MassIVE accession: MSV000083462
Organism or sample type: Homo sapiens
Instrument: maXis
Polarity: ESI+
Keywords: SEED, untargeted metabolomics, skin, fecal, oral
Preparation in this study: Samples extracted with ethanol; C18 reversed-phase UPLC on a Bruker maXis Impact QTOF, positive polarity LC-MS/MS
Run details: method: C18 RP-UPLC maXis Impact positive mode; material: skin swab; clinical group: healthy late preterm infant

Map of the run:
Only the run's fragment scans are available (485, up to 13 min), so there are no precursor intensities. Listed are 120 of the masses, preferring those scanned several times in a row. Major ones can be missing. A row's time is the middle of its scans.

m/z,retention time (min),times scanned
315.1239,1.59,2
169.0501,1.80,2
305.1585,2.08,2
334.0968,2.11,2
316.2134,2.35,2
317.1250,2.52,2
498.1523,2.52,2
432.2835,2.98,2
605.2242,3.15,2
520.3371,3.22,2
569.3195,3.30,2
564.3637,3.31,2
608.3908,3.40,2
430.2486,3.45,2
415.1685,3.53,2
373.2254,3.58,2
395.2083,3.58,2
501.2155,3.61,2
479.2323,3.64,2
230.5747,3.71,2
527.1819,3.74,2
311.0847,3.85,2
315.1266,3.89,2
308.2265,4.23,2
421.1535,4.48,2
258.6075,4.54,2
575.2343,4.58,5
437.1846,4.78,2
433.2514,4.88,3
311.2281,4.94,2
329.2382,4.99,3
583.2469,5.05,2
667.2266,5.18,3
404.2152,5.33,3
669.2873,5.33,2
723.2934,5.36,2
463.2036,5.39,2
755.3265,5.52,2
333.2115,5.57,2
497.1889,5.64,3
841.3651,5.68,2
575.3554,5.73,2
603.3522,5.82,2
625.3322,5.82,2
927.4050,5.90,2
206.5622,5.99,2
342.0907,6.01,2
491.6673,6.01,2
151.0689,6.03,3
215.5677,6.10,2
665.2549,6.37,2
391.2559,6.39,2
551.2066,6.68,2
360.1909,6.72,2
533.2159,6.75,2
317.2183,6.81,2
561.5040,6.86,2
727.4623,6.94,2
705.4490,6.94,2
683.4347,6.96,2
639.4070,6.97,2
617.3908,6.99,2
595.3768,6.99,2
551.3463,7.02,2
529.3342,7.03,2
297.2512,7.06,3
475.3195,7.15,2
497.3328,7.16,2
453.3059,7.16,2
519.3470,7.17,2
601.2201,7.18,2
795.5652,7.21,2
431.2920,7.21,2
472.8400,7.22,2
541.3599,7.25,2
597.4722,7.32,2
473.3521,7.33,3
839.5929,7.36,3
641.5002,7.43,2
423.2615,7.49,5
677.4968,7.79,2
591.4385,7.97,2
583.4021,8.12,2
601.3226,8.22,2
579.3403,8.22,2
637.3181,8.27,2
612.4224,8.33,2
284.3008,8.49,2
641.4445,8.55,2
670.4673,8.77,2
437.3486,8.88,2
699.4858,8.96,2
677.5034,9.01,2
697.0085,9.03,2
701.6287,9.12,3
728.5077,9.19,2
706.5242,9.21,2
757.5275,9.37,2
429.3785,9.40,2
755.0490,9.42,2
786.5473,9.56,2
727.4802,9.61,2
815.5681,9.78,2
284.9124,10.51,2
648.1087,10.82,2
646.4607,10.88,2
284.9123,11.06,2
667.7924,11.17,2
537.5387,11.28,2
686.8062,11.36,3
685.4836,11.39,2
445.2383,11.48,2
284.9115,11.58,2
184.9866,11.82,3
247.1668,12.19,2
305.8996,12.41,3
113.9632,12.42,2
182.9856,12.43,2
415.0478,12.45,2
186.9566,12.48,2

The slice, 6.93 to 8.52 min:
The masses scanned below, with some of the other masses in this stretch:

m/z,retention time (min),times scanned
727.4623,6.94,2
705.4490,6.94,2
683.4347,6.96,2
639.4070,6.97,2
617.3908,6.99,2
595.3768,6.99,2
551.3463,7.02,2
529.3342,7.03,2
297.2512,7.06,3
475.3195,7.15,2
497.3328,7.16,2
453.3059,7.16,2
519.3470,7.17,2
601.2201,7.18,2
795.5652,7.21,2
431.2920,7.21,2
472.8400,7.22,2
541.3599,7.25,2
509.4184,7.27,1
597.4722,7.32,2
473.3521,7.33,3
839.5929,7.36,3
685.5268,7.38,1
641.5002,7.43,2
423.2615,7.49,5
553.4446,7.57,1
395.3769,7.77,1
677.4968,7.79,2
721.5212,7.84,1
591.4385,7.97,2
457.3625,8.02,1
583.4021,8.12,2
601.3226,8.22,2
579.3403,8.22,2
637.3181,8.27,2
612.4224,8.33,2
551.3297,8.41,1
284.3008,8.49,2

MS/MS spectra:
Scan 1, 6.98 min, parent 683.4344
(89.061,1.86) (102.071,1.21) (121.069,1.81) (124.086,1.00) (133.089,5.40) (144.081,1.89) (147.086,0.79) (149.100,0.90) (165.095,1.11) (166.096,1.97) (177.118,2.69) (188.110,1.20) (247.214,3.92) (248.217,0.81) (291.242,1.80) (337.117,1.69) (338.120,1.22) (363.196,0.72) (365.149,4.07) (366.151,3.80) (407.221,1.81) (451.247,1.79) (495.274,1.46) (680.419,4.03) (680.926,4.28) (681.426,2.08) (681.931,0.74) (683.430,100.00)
Ion formula probably C35H64NaO11+. This scan alone may not settle the call.

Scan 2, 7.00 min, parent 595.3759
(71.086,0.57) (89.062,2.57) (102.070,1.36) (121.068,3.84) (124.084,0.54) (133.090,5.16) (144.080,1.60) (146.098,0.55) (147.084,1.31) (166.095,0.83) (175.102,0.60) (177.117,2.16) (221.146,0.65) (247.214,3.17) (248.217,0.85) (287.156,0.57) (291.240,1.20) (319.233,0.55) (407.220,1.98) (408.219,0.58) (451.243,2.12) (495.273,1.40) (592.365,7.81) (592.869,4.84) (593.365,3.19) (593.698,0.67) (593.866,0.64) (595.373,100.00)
Low-mass fragments fit 89.062 C4H9O2+, 71.086 C5H11+. Commonly read as 89.062 (polyethylene glycol unit), though other structures fit.

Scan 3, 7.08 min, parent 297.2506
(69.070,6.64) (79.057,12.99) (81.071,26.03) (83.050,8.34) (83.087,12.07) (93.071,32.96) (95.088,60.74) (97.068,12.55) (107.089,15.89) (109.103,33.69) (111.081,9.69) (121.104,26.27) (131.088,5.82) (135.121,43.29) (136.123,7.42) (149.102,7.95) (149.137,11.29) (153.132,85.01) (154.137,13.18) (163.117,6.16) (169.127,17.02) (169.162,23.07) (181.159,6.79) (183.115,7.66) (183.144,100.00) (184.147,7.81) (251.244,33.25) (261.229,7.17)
Mass differences fit CH2O2 to 251.244. Low-mass fragments fit 93.071 C7H9+, 83.087 C6H11+, 81.071 C6H9+, 69.070 C5H9+.

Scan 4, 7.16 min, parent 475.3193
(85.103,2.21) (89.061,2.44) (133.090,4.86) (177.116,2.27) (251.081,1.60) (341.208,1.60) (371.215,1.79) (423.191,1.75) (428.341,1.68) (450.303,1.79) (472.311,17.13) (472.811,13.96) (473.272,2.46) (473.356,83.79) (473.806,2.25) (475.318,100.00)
Ion formula probably C27H43N2O5+. This spectrum alone may not be enough to confirm it.

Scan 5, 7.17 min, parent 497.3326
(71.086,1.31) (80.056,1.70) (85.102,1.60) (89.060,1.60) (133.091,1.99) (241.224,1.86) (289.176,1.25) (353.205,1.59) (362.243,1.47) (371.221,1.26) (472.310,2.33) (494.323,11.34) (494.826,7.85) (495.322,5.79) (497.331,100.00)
Low-mass fragments fit 89.060 C4H9O2+, 85.102 C6H13+, 71.086 C5H11+.

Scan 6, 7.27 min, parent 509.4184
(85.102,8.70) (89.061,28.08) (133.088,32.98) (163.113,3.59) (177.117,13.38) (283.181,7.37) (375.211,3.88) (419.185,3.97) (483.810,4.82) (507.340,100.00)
Ion formula probably C26H57N2O7+. This ion alone may not settle the call.

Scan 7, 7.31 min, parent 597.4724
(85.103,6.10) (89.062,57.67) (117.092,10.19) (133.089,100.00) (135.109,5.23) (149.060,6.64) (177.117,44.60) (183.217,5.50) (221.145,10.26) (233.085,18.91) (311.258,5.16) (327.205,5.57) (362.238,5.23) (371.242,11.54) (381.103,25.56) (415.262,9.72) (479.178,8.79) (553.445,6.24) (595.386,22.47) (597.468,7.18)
Low-mass fragments fit 89.062 C4H9O2+, 85.103 C6H13+. Commonly read as 89.062 (polyethylene glycol unit), though other structures fit.

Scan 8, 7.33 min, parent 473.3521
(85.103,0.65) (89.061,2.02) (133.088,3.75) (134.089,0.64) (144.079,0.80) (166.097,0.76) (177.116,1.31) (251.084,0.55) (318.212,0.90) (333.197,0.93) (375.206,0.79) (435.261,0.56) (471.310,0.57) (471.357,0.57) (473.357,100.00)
Low-mass fragments fit 89.061 C4H9O2+, 85.103 C6H13+. Commonly read as 89.061 (polyethylene glycol unit), though other structures fit.

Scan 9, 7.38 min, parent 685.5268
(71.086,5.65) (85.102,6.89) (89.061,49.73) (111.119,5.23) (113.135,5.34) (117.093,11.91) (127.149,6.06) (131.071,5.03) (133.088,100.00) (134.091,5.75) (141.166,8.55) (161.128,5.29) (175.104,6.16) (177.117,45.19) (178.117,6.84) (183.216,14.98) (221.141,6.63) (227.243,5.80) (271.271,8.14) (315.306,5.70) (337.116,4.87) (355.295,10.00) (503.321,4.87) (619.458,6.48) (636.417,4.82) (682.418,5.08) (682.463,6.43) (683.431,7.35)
Low-mass fragments fit 127.149 C9H19+, 117.093 C6H13O2+, 89.061 C4H9O2+, 85.102 C6H13+, 71.086 C5H11+. Commonly read as 89.061 (polyethylene glycol unit), though other structures fit.

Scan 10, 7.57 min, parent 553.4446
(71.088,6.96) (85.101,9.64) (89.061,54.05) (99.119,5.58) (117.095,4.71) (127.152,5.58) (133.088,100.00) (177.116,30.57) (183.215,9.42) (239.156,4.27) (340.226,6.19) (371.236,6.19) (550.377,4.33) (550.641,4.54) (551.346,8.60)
Low-mass fragments fit 99.119 C7H15+, 89.061 C4H9O2+, 85.101 C6H13+, 71.088 C5H11+. Commonly read as 89.061 (polyethylene glycol unit), though other structures fit.

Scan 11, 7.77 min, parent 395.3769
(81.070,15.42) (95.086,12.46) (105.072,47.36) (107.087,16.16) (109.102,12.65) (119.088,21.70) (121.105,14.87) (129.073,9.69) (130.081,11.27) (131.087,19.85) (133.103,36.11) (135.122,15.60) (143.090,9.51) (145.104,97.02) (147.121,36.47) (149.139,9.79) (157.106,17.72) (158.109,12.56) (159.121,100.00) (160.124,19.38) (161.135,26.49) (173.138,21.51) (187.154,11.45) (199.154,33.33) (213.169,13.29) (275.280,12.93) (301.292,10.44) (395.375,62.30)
Low-mass fragments fit 149.139 C5H17N4O+, 107.087 C8H11+, 95.086 C7H11+.

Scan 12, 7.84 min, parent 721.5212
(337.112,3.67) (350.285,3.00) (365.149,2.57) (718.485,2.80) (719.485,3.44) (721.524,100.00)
Ion formula probably C40H74NaO9+. This ion alone may not settle the call.

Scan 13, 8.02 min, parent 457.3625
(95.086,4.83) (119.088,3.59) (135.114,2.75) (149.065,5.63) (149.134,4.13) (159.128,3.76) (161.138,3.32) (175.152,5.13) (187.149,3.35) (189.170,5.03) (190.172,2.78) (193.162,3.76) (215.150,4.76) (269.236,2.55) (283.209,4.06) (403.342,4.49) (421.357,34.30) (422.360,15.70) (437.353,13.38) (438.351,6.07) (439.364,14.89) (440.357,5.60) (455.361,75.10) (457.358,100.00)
Mass differences fit HF to 437.353. Low-mass fragments fit 149.134 C11H17+.

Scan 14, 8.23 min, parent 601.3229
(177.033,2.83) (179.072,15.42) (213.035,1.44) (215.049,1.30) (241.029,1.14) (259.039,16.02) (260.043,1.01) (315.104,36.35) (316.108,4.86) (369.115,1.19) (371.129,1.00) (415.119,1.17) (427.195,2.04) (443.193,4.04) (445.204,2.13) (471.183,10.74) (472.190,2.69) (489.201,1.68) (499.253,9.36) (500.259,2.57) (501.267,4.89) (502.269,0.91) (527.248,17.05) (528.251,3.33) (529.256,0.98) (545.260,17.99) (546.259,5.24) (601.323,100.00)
Mass differences fit C4H8 to 545.260. Ranked ion formulas (unconfirmed): C30H49O12+ 0.25.

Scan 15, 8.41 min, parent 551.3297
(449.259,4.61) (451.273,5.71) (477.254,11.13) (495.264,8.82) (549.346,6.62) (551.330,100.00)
C33H44FN2O4+; most likely C33H43FN2O4 as [M+H]+. No structure assigned. This scan alone may not settle the call.
Candidates for C33H43FN2O4 [M+H]+, with the chance of each: Cc1nc2c(cc(C3CCC(C)(C)CC3)n2C)c(-c2cc(F)c3c(c2C)CCCO3)c1C(OC(C)(C)C)C(=O)O 27%; none of these 73%
Peak formulas, by exact mass: 551.330 = precursor; 495.264 = C29H36FN2O4+ (loss of C4H8); 477.254 = C29H34FN2O3+ (loss of C4H10O)

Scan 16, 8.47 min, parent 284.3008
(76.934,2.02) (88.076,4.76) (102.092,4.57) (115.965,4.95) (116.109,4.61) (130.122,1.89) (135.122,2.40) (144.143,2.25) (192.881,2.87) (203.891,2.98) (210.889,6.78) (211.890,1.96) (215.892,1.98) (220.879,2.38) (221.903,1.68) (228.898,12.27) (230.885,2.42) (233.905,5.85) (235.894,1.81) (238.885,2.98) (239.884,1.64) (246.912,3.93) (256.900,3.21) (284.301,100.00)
Likely inorganic or metal-containing ion.

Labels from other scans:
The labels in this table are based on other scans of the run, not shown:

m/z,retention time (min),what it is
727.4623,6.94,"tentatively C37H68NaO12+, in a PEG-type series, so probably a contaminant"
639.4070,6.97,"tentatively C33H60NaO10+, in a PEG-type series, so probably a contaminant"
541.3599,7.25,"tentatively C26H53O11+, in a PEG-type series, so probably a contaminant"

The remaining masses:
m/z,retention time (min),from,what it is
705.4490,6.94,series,"probably an ethoxylated polymer, in a series with steps of C2H4O"
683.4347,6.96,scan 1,"tentatively C35H64NaO11+, in a PEG-type series, so probably a contaminant"
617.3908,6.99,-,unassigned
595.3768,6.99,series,"probably an ethoxylated polymer, in a series with steps of C2H4O"
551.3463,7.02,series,"probably an ethoxylated polymer, in a series with steps of C2H4O"
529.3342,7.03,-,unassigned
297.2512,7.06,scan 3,unassigned
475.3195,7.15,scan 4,tentatively C27H43N2O5+
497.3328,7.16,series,"probably an ethoxylated polymer, in a series with steps of C2H4O"
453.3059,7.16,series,"probably an ethoxylated polymer, in a series with steps of C2H4O"
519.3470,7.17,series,"probably an ethoxylated polymer, in a series with steps of C2H4O"
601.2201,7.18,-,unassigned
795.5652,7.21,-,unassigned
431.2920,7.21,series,"probably an ethoxylated polymer, in a series with steps of C2H4O"
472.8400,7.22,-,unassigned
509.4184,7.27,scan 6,tentatively C26H57N2O7+
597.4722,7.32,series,"probably an ethoxylated polymer, in a series with steps of C2H4O"
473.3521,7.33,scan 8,unassigned
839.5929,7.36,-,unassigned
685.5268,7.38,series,"probably an ethoxylated polymer, in a series with steps of C2H4O"
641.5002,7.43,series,"probably an ethoxylated polymer, in a series with steps of C2H4O"
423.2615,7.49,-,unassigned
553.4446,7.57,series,"probably an ethoxylated polymer, in a series with steps of C2H4O"
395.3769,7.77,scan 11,unassigned
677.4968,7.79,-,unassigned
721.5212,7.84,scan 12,tentatively C40H74NaO9+
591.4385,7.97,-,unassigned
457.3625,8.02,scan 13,unassigned
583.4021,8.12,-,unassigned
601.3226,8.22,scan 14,unassigned
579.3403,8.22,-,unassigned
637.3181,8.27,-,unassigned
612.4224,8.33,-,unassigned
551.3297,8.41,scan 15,probably C33H43FN2O4 [M+H]+
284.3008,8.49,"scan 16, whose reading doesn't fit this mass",unassigned